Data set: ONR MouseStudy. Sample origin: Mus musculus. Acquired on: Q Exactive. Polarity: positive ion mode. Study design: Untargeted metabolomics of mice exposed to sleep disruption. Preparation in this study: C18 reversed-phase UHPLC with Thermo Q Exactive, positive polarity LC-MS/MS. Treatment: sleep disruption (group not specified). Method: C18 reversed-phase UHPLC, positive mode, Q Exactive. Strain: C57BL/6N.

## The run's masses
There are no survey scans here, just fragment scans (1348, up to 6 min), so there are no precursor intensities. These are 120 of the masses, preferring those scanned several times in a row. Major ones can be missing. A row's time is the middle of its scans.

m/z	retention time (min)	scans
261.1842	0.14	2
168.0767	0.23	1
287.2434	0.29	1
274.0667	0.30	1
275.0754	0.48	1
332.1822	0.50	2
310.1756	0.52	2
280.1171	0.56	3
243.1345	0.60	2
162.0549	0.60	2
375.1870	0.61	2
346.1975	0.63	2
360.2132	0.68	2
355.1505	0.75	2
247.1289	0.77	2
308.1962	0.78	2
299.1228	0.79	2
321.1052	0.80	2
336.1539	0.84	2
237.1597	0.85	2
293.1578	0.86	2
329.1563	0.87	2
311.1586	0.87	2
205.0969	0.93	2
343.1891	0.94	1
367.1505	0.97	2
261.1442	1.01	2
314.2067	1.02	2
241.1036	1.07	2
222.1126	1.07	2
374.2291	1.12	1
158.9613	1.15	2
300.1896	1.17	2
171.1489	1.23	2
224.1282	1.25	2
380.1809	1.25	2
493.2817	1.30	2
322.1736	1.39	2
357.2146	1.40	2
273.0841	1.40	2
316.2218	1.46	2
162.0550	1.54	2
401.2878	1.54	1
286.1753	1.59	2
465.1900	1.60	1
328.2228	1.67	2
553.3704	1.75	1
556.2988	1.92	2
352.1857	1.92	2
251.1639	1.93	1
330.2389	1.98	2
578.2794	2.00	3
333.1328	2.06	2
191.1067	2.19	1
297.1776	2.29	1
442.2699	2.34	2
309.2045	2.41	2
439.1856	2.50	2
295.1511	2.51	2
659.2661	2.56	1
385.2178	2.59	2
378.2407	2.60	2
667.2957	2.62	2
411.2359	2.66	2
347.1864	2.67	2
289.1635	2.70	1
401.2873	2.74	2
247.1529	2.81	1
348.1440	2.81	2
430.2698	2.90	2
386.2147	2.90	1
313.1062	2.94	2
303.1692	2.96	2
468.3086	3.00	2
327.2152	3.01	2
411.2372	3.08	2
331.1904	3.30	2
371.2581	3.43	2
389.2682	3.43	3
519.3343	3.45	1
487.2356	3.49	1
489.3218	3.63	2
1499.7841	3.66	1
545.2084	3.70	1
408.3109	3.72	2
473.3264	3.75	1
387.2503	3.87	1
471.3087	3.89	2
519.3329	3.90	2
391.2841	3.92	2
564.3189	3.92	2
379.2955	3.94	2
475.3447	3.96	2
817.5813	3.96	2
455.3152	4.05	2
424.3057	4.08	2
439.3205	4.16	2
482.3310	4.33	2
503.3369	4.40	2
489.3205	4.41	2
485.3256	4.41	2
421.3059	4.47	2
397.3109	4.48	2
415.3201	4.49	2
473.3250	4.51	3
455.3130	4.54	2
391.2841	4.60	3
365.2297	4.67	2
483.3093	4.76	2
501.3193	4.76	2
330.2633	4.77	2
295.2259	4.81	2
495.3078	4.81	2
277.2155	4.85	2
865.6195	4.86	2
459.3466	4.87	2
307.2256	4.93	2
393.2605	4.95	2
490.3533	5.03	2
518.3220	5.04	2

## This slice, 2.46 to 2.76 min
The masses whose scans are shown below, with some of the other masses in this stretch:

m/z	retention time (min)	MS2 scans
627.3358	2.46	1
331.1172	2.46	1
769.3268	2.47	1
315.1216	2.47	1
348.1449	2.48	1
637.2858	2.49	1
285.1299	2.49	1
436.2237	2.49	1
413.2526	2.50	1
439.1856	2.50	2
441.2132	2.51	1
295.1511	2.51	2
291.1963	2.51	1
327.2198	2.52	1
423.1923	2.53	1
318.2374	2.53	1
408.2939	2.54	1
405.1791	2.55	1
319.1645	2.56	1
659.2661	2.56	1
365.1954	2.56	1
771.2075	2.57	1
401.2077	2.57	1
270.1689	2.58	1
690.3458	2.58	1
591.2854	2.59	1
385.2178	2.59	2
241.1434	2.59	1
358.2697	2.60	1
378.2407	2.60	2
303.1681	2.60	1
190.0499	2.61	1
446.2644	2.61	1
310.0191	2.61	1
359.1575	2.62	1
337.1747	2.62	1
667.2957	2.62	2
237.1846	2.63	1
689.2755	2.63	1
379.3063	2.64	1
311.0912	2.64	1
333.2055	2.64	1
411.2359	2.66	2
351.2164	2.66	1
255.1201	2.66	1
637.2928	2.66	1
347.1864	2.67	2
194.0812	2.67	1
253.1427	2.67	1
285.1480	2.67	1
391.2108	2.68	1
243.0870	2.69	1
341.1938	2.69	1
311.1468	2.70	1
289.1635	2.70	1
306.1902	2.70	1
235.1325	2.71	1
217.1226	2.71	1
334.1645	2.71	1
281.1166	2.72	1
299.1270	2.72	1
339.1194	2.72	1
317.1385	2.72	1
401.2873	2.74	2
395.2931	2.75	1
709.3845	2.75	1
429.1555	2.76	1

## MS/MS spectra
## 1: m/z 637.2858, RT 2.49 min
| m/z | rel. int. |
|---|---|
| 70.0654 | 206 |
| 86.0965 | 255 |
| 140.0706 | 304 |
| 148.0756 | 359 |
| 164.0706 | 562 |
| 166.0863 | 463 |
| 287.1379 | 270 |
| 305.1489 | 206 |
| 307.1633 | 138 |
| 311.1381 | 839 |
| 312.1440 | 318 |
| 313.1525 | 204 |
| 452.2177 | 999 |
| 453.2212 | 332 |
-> Ion formula probably C33H41N4O9+. Confidence 0.74.
Annotated peaks: 452.2177 C25H30N3O5+ | 313.1525 C15H23NO6+• | 311.1381 C18H19N2O3+ | 307.1633 C16H23N2O4+ | 305.1489 C16H21N2O4+ | 287.1379 C16H19N2O3+ | 166.0863 C9H12NO2+ | 164.0706 C9H10NO2+ | 148.0756 C9H10NO+ | 140.0706 C7H10NO2+ | 86.0965 C5H12N+ | 70.0654 C4H8N+

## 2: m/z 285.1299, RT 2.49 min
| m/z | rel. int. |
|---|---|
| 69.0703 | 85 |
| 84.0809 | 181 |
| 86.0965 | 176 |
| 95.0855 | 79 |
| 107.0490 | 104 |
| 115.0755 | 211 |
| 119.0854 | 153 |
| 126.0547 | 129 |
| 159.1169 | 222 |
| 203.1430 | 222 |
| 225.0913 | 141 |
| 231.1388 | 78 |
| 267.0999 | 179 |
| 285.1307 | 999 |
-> By mass alone: 159.1169 C12H15+, 119.0854 C9H11+, 115.0755 C6H11O2+, 95.0855 C7H11+, 84.0809 C5H10N+, 69.0703 C5H9+. Often a marker: 84.0809 (lysine or pipecolate immonium); isomers are possible.

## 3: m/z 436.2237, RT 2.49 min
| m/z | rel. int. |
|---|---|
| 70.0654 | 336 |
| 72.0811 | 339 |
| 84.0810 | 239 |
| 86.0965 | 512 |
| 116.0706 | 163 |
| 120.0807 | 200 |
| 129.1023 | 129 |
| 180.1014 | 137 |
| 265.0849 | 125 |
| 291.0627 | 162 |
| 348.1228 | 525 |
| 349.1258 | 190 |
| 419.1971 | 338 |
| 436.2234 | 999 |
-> C25H30N3O4+; most likely C25H29N3O4 as [M+H]+. No structure assigned. Confidence 0.87.
Possible structures for C25H29N3O4 [M+H]+ (probability): Cadabicine, O=C1C=Cc2ccc(O)c(c2)Oc2ccc(cc2)C=CC(=O)NCCCNCCCCN1 (0.22) | O=C1C=Cc2ccc(cc2)Oc2cc(ccc2O)C=CC(=O)NCCCNCCCCN1 (in silico) (0.06) | other (0.72)
Annotated peaks: 436.2234 C25H30N3O4+ precursor | 419.1971 C25H27N2O4+ loss of NH3 | 348.1228 C21H18NO4+ loss of C4H12N2 | 291.0627 C16H9N3O3+• | 265.0849 C17H13O3+ | 180.1014 C10H14NO2+ | 129.1023 C6H13N2O+ | 120.0807 C8H10N+ | 116.0706 C5H10NO2+ | 86.0965 C5H12N+ | 84.0810 C5H10N+ | 72.0811 C4H10N+ | 70.0654 C4H8N+

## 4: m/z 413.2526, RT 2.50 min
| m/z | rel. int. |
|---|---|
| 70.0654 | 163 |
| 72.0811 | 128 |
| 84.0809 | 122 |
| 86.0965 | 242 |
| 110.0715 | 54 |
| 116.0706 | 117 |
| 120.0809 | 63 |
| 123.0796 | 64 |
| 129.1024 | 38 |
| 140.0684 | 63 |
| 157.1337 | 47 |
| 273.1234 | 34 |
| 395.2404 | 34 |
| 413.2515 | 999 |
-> By mass alone: 157.1337 C8H17N2O+, 129.1024 C6H13N2O+, 120.0809 C8H10N+, 116.0706 C5H10NO2+, 86.0965 C5H12N+, 84.0809 C5H10N+, 72.0811 C4H10N+, 70.0654 C4H8N+. Often a marker: 120.0809 (phenylalanine immonium), 86.0965 (leucine or isoleucine immonium), 84.0809 (lysine or pipecolate immonium); isomers are possible.

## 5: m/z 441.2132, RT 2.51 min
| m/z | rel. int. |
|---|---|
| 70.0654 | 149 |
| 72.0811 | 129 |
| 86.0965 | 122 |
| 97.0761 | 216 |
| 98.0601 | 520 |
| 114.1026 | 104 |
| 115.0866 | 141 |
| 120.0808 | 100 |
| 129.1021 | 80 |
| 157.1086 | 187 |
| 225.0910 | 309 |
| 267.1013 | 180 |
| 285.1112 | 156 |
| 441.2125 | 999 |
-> C23H29N4O5+; most likely C23H28N4O5 as [M+H]+. No structure assigned. Confidence 0.76.
Possible structures for C23H28N4O5 [M+H]+ (probability): N=C(N)NCCCCNC(=O)C1c2cc(CCC(=O)O)ccc2OC1c1ccc(O)cc1 (in silico) (0.13) | N=C(N)NCCCCNC(=O)C1C(c2ccc(O)cc2)C(C(=O)O)C1c1ccc(O)cc1 (in silico) (0.03) | other (0.84)
Annotated peaks: 441.2125 C23H29N4O5+ precursor | 285.1112 C17H17O4+ | 267.1013 C17H15O3+ | 225.0910 C15H13O2+ | 157.1086 C6H13N4O+ | 129.1021 C6H13N2O+ | 120.0808 C8H10N+ | 115.0866 C5H11N2O+ | 114.1026 C5H12N3+ | 98.0601 C5H8NO+ | 97.0761 C5H9N2+ | 86.0965 C5H12N+ | 72.0811 C4H10N+ | 70.0654 C4H8N+

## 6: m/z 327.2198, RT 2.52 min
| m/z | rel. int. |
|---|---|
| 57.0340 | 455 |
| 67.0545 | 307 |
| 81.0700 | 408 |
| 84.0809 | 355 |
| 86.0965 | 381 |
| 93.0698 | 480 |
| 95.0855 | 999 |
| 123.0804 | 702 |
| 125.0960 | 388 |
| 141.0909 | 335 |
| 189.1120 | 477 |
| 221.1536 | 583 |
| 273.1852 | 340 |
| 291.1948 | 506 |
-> By mass alone: 95.0855 C7H11+, 93.0698 C7H9+, 86.0965 C5H12N+, 84.0809 C5H10N+, 81.0700 C6H9+, 67.0545 C5H7+, 57.0340 C3H5O+. Often a marker: 86.0965 (leucine or isoleucine immonium), 84.0809 (lysine or pipecolate immonium); isomers are possible.

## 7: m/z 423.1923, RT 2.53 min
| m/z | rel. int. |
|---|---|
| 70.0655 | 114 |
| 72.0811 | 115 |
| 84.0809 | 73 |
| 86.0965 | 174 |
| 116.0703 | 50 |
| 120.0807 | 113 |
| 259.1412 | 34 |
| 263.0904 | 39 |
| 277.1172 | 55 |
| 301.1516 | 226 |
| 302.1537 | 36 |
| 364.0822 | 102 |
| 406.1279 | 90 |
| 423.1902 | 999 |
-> By mass alone: 120.0807 C8H10N+, 116.0703 C5H10NO2+, 86.0965 C5H12N+, 84.0809 C5H10N+, 72.0811 C4H10N+, 70.0655 C4H8N+. Often a marker: 120.0807 (phenylalanine immonium), 86.0965 (leucine or isoleucine immonium), 84.0809 (lysine or pipecolate immonium); isomers are possible.

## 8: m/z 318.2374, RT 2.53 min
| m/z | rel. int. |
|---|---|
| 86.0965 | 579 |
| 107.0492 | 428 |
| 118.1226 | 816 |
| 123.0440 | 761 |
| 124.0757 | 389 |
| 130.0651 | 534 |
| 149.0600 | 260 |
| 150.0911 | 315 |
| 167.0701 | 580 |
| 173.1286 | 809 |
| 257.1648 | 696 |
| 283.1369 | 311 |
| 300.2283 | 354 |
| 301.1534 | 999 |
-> Neutral losses: H2O to 300.2283. By mass alone: 118.1226 C6H16NO+, 86.0965 C5H12N+. Often a marker: 86.0965 (leucine or isoleucine immonium); isomers are possible.

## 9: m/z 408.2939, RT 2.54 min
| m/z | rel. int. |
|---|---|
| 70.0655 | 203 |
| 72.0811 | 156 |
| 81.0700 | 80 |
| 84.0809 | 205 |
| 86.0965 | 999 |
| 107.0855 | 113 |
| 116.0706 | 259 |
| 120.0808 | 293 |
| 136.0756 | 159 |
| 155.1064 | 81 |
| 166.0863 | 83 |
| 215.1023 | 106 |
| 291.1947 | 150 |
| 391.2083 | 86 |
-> By mass alone: 120.0808 C8H10N+, 116.0706 C5H10NO2+, 107.0855 C8H11+, 86.0965 C5H12N+, 84.0809 C5H10N+, 81.0700 C6H9+, 72.0811 C4H10N+, 70.0655 C4H8N+. Often a marker: 120.0808 (phenylalanine immonium), 86.0965 (leucine or isoleucine immonium), 84.0809 (lysine or pipecolate immonium); isomers are possible. Formula candidates: C20H42NO7+ 0.42.

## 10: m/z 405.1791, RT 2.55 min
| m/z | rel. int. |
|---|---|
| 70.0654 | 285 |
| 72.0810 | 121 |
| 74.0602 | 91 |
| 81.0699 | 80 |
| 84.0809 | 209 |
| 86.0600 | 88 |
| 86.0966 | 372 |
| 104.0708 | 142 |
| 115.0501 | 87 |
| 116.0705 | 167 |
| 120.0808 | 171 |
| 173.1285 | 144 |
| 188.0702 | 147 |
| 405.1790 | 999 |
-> By mass alone: 120.0808 C8H10N+, 116.0705 C5H10NO2+, 115.0501 C4H7N2O2+, 104.0708 C4H10NO2+, 86.0966 C5H12N+, 86.0600 C4H8NO+, 84.0809 C5H10N+, 81.0699 C6H9+, 74.0602 C3H8NO+, 72.0810 C4H10N+, 70.0654 C4H8N+. Often a marker: 120.0808 (phenylalanine immonium), 86.0966 (leucine or isoleucine immonium), 84.0809 (lysine or pipecolate immonium); isomers are possible.

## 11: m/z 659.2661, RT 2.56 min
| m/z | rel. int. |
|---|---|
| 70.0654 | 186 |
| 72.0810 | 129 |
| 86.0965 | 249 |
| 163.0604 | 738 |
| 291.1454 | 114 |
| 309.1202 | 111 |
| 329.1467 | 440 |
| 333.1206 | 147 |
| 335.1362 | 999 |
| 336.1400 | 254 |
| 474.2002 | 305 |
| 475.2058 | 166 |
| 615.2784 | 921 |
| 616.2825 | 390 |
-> Ion formula probably C33H40N4NaO9+. Confidence 0.74.
Annotated peaks: 615.2784 C32H40N4NaO7+ loss of CO2 | 86.0965 C5H12N+ | 72.0810 C4H10N+ | 70.0654 C4H8N+

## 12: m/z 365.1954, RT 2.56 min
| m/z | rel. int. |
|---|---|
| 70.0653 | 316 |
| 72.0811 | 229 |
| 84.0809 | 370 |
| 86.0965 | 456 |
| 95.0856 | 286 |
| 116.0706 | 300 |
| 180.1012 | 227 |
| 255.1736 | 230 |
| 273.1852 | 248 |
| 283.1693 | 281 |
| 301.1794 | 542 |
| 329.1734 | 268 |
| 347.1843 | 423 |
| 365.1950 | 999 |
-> Neutral losses: H2O to 347.1843, 2 H2O to 329.1734, CH2O2 + H2O to 301.1794. By mass alone: 116.0706 C5H10NO2+, 95.0856 C7H11+, 86.0965 C5H12N+, 84.0809 C5H10N+, 72.0811 C4H10N+, 70.0653 C4H8N+. Often a marker: 86.0965 (leucine or isoleucine immonium), 84.0809 (lysine or pipecolate immonium), 70.0653 (proline immonium); isomers are possible. Formula candidates: C21H25N4O2+ 0.09.

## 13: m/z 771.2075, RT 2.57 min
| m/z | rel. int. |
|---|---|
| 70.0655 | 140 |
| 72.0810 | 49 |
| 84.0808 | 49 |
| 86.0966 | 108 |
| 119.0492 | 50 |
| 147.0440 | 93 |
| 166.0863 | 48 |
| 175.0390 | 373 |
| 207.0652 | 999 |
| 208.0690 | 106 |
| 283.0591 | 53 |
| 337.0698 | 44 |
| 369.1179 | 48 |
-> By mass alone: 86.0966 C5H12N+, 70.0655 C4H8N+.

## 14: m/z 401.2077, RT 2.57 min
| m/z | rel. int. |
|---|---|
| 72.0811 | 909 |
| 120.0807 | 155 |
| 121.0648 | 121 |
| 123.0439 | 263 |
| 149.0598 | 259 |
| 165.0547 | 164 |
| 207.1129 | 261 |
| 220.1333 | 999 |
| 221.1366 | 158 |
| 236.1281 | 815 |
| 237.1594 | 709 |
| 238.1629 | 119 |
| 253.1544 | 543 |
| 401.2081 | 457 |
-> C22H29N2O5+; most likely C22H28N2O5 as [M+H]+. No structure assigned. Confidence 0.78.
Possible structures for C22H28N2O5 [M+H]+ (probability): O=C(CCc1ccc(O)cc1)NCCCCNC(=O)CCc1ccc(O)c(O)c1 (in silico) (0.09) | O=C(CCc1cccc(O)c1)NCCCCNC(=O)CCc1ccc(O)c(O)c1 (in silico) (0.03) | other (0.88)
Annotated peaks: 401.2081 C22H29N2O5+ precursor | 253.1544 C13H21N2O3+ | 237.1594 C13H21N2O2+ | 236.1281 C13H18NO3+ | 220.1333 C13H18NO2+ | 207.1129 C11H15N2O2+ | 165.0547 C9H9O3+ | 149.0598 C9H9O2+ | 123.0439 C7H7O2+ | 121.0648 C8H9O+ | 120.0807 C8H10N+ | 72.0811 C4H10N+

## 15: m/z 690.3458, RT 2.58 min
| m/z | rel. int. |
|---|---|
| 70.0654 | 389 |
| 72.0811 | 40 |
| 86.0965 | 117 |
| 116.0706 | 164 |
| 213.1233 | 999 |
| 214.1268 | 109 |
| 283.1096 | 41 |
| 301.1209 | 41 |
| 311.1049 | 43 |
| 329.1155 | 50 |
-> By mass alone: 116.0706 C5H10NO2+, 86.0965 C5H12N+, 70.0654 C4H8N+. Often a marker: 70.0654 (proline immonium); isomers are possible.

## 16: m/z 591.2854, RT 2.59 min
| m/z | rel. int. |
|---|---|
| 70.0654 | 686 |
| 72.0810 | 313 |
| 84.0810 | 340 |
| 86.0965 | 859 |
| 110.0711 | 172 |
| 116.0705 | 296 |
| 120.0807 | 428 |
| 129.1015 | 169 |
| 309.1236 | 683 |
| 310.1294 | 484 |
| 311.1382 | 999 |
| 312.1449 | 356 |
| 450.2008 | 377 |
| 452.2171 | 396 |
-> By mass alone: 120.0807 C8H10N+, 116.0705 C5H10NO2+, 86.0965 C5H12N+, 84.0810 C5H10N+, 72.0810 C4H10N+, 70.0654 C4H8N+. Often a marker: 120.0807 (phenylalanine immonium), 86.0965 (leucine or isoleucine immonium), 84.0810 (lysine or pipecolate immonium); isomers are possible.

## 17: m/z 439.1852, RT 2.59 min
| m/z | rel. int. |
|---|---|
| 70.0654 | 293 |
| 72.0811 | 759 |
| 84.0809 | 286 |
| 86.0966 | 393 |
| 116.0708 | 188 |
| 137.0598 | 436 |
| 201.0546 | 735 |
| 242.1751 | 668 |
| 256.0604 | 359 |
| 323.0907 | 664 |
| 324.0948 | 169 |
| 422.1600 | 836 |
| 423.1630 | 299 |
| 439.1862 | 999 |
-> C24H27N2O6+; most likely C24H26N2O6 as [M+H]+. No structure assigned. A better scan would help confirm this. Confidence 0.72.
Annotated peaks: 439.1862 C24H27N2O6+ precursor | 422.1600 C24H24NO6+ loss of NH3 | 323.0907 C19H15O5+ | 256.0604 C14H10NO4+ | 201.0546 C12H9O3+ | 137.0598 C8H9O2+ | 116.0708 C5H10NO2+ | 86.0966 C5H12N+ | 84.0809 C5H10N+ | 72.0811 C4H10N+ | 70.0654 C4H8N+

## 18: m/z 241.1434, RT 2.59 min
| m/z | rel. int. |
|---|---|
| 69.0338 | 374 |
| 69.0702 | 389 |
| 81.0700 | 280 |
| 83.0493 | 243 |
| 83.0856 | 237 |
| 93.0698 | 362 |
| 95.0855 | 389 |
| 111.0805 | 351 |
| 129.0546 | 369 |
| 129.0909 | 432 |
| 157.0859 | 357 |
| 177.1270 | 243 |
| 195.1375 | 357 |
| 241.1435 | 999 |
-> Neutral losses: CH2O2 to 195.1375, CH2O2 + H2O to 177.1270, C6H10O4 to 95.0855. By mass alone: 95.0855 C7H11+, 93.0698 C7H9+, 83.0856 C6H11+, 83.0493 C5H7O+, 81.0700 C6H9+, 69.0702 C5H9+, 69.0338 C4H5O+.

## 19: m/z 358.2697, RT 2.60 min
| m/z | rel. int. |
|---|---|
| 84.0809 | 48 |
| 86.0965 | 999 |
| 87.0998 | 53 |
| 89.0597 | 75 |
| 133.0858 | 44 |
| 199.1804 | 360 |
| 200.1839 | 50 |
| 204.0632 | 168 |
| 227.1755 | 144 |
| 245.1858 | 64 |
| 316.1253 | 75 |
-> Tentatively Leu-Leu-Ile, CCC(C)C(NC(=O)C(CC(C)C)NC(=O)C(N)CC(C)C)C(=O)O or a related isomer (C18H35N3O4, [M+H]+). Confidence 0.51.
Annotated peaks: 245.1858 C12H25N2O3+ | 227.1755 C12H23N2O2+ | 199.1804 C11H23N2O+ | 86.0965 C5H12N+ | 84.0809 C5H10N+

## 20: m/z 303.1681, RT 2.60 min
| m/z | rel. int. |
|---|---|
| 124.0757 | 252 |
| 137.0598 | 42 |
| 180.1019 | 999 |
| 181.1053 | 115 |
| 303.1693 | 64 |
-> Ion formula probably C17H23N2O3+. Confidence 0.53.
Annotated peaks: 303.1693 C17H23N2O3+ precursor | 180.1019 C10H14NO2+ | 137.0598 C8H9O2+ | 124.0757 C7H10NO+

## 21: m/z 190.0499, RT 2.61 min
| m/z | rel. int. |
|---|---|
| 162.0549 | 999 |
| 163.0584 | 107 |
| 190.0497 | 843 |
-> Likely Kynurenic acid, O=C(O)c1cc(=O)c2ccccc2[nH]1 (C10H7NO3, [M+H]+). Confidence 0.79.
Possible structures for C10H7NO3 [M+H]+ (probability): Kynurenic acid, O=C(O)c1cc(=O)c2ccccc2[nH]1 (0.79) | 8-hydroxy-2-quinolinecarboxylic acid, O=C(O)c1ccc2cccc(O)c2n1 (0.05) | other (0.16)
Annotated peaks: 190.0497 C10H8NO3+ precursor | 162.0549 C9H8NO2+ loss of CO

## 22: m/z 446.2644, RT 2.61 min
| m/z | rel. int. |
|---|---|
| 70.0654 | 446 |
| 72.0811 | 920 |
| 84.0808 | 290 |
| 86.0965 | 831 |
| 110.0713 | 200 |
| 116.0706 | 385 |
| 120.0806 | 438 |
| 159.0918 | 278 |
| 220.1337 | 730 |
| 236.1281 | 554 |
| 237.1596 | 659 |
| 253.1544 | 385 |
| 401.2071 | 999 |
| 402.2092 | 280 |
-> Ion formula probably C24H36N3O5+. Confidence 0.83.
Annotated peaks: 401.2071 C22H29N2O5+ loss of C2H7N | 253.1544 C13H21N2O3+ | 237.1596 C13H21N2O2+ | 236.1281 C13H18NO3+ | 220.1337 C13H18NO2+ | 159.0918 C10H11N2+ | 120.0806 C8H10N+ | 116.0706 C5H10NO2+ | 110.0713 C5H8N3+ | 86.0965 C5H12N+ | 84.0808 C5H10N+ | 72.0811 C4H10N+ | 70.0654 C4H8N+

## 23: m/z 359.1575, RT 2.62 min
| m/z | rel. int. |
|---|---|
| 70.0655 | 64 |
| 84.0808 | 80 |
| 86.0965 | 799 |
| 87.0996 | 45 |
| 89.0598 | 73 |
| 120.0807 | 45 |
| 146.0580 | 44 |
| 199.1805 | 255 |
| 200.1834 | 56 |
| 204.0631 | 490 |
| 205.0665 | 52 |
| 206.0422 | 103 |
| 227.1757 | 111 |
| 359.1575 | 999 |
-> Ion formula probably C17H24N2NaO5+. A better scan would help confirm this. Confidence 0.79.
Annotated peaks: 359.1575 C17H24N2NaO5+ precursor | 206.0422 C8H9NNaO4+ | 204.0631 C9H11NNaO3+ | 146.0580 C7H9NNaO+ | 120.0807 C8H10N+ | 86.0965 C5H12N+ | 84.0808 C5H10N+ | 70.0655 C4H8N+

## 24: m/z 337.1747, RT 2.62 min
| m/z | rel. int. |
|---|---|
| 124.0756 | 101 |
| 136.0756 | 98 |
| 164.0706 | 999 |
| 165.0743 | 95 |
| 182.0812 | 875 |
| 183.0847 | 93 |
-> C17H25N2O5+; most likely C17H24N2O5 as [M+H]+. No structure assigned. A better scan would help confirm this. Confidence 0.74.
Annotated peaks: 182.0812 C9H12NO3+ | 164.0706 C9H10NO2+ | 136.0756 C8H10NO+ | 124.0756 C7H10NO+

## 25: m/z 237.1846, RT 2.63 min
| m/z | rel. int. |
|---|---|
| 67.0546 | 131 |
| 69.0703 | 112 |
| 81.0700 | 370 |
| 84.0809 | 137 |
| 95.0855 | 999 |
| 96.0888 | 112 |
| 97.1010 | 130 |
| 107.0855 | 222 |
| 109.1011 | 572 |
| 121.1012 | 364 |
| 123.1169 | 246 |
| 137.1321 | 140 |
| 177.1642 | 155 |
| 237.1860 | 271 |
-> Neutral losses: C2H4O2 to 177.1642. By mass alone: 137.1321 C10H17+, 123.1169 C9H15+, 109.1011 C8H13+, 107.0855 C8H11+, 97.1010 C7H13+, 95.0855 C7H11+, 81.0700 C6H9+, 69.0703 C5H9+, 67.0546 C5H7+.

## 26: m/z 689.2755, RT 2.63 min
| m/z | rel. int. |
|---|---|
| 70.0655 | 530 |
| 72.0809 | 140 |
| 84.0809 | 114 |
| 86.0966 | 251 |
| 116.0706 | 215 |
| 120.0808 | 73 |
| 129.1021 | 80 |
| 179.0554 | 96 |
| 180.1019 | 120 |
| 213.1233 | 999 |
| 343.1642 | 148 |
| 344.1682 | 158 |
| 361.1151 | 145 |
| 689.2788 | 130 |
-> By mass alone: 120.0808 C8H10N+, 116.0706 C5H10NO2+, 86.0966 C5H12N+, 84.0809 C5H10N+, 72.0809 C4H10N+, 70.0655 C4H8N+. Often a marker: 86.0966 (leucine or isoleucine immonium), 70.0655 (proline immonium); isomers are possible.

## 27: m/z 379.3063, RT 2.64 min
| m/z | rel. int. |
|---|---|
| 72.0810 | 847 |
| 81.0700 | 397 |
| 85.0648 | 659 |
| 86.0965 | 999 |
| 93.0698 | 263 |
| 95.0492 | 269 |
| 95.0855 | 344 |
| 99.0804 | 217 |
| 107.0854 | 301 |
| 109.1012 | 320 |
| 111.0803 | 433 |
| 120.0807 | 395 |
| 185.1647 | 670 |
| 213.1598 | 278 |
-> By mass alone: 120.0807 C8H10N+, 109.1012 C8H13+, 107.0854 C8H11+, 95.0855 C7H11+, 93.0698 C7H9+, 86.0965 C5H12N+, 81.0700 C6H9+, 72.0810 C4H10N+. Often a marker: 120.0807 (phenylalanine immonium), 86.0965 (leucine or isoleucine immonium); isomers are possible. Formula candidates: C21H39N4O2+ 0.19.

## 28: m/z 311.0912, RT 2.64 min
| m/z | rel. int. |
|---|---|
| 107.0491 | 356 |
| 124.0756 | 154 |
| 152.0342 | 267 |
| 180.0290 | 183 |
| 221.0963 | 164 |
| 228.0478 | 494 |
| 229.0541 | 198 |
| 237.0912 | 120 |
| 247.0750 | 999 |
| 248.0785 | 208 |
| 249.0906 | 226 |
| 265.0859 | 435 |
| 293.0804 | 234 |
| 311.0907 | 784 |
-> Neutral losses: H2O to 293.0804, CH2O2 to 265.0859, CH2O2 + H2O to 247.0750, C2H2O3 to 237.0912.

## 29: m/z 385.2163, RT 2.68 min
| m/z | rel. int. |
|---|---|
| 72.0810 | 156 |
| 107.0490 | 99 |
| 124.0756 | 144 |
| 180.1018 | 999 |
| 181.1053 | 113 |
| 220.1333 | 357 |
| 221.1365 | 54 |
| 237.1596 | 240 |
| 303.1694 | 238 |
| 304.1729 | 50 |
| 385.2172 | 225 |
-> By mass alone: 72.0810 C4H10N+. Formula candidates: C19H33N2O4S+ 0.12.

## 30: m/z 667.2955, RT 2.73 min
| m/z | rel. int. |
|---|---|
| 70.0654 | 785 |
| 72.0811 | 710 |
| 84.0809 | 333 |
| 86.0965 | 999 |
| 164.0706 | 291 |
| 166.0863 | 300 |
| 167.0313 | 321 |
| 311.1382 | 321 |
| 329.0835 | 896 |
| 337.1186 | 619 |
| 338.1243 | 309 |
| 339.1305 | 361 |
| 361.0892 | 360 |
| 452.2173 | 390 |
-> Ion formula probably C34H43N4O10+. A better scan would help confirm this. Confidence 0.73.
Possible structures for C34H42N4O10 [M+H]+ (probability): Cc1c(C=O)[nH]c(Cc2[nH]c3c(c2C)C(=O)C(C(=O)O)C3c2[nH]c(CC3NC(=O)C(C(O)CO)C3C)c(C)c2CCC(=O)O)c1CCO (in silico) (0.07) | COC(=O)C1C(=O)C2=C(C)C(CC3NC(=O)C(C)=C3CCO)=NC2C1c1[nH]c(CC2NC(=O)C(C(O)CO)=C2C)c(C)c1CCC(=O)O (0.03) | other (0.90)
Annotated peaks: 452.2173 C25H30N3O5+ | 361.0892 C13H17N2O10+ | 337.1186 C19H17N2O4+ | 311.1382 C18H19N2O3+ | 166.0863 C9H12NO2+ | 164.0706 C9H10NO2+ | 86.0965 C5H12N+ | 84.0809 C5H10N+ | 72.0811 C4H10N+ | 70.0654 C4H8N+

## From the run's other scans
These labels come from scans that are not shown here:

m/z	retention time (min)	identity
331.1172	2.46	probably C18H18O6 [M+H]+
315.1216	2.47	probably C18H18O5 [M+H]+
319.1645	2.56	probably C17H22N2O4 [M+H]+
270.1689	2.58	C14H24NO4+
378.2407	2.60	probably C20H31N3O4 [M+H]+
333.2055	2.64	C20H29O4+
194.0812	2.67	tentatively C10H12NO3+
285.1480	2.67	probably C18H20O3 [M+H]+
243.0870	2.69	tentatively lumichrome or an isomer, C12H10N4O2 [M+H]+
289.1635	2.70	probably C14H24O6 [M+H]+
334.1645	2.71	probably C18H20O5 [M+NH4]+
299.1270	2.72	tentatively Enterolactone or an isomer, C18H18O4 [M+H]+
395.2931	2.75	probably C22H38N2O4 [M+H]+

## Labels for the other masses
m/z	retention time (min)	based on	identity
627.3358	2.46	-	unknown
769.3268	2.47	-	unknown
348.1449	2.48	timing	probably [M+NH4]+ of the molecule that gives 331.1172 (C18H18O6)
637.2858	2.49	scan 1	tentatively C33H41N4O9+
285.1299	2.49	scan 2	unknown
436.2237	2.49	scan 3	probably C25H29N3O4 [M+H]+
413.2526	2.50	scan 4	unknown
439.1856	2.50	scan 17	probably C24H26N2O6 [M+H]+
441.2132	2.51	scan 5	probably C23H28N4O5 [M+H]+
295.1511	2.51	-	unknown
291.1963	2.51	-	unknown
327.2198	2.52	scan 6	unknown
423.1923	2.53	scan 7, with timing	probably [M+Na]+ of the molecule that gives 401.2077 (C22H28N2O5)
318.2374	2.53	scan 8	unknown
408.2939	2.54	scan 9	unknown
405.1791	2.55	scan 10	unknown
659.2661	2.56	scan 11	tentatively C33H40N4NaO9+
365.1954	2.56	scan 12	unknown
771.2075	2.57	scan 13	unknown
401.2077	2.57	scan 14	probably C22H28N2O5 [M+H]+
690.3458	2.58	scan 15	unknown
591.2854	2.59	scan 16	unknown
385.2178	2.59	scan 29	unknown
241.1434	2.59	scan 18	unknown
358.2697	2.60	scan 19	tentatively Leu-Leu-Ile or an isomer, C18H35N3O4 [M+H]+
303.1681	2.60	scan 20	tentatively C17H23N2O3+
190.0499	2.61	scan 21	likely Kynurenic acid, C10H7NO3 [M+H]+
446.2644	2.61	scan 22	tentatively C24H36N3O5+
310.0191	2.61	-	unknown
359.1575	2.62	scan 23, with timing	probably [M+Na]+ of the molecule that gives 337.1747 (C17H24N2O5)
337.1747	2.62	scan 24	probably C17H24N2O5 [M+H]+
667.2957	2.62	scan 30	tentatively C34H43N4O10+
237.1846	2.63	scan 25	unknown
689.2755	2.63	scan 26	unknown
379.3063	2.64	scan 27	unknown
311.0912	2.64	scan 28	unknown
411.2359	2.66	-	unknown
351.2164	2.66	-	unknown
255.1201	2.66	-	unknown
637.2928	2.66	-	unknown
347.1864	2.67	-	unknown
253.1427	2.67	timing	probably [M+H-2H2O]+ of the molecule that gives 289.1635 (C14H24O6)
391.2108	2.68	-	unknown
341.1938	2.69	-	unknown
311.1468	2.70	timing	probably [M+Na]+ of the molecule that gives 289.1635 (C14H24O6)
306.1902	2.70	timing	probably [M+NH4]+ of the molecule that gives 289.1635 (C14H24O6)
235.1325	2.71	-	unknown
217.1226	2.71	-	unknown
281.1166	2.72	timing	probably [M+H-H2O]+ of the molecule that gives 299.1270 (tentatively Enterolactone or an isomer)
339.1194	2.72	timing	probably [M+Na]+ of the molecule that gives 334.1645 (C18H20O5)
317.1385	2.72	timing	probably [M+H]+ of the molecule that gives 334.1645 (C18H20O5)
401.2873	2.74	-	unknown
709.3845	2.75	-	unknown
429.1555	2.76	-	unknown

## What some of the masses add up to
- At 2.46 min, 2 masses probably come from one molecule, C18H18O6: 331.1172 [M+H]+ and 348.1449 [M+NH4]+.
- At 2.57 min, 2 masses probably come from one molecule, C22H28N2O5: 401.2077 [M+H]+ and 423.1923 [M+Na]+.
- At 2.62 min, 2 masses probably come from one molecule, C17H24N2O5: 337.1747 [M+H]+ and 359.1575 [M+Na]+.
- At 2.70 min, 4 masses probably come from one molecule, C14H24O6: 289.1635 [M+H]+, 311.1468 [M+Na]+, 306.1902 [M+NH4]+ and 253.1427 [M+H-2H2O]+.
- At 2.71 min, 3 masses probably come from one molecule, C18H20O5: 334.1645 [M+NH4]+, 317.1385 [M+H]+ and 339.1194 [M+Na]+.
- At 2.72 min, 2 masses probably come from one molecule, tentatively Enterolactone or an isomer (C18H18O4): 299.1270 [M+H]+ and 281.1166 [M+H-H2O]+.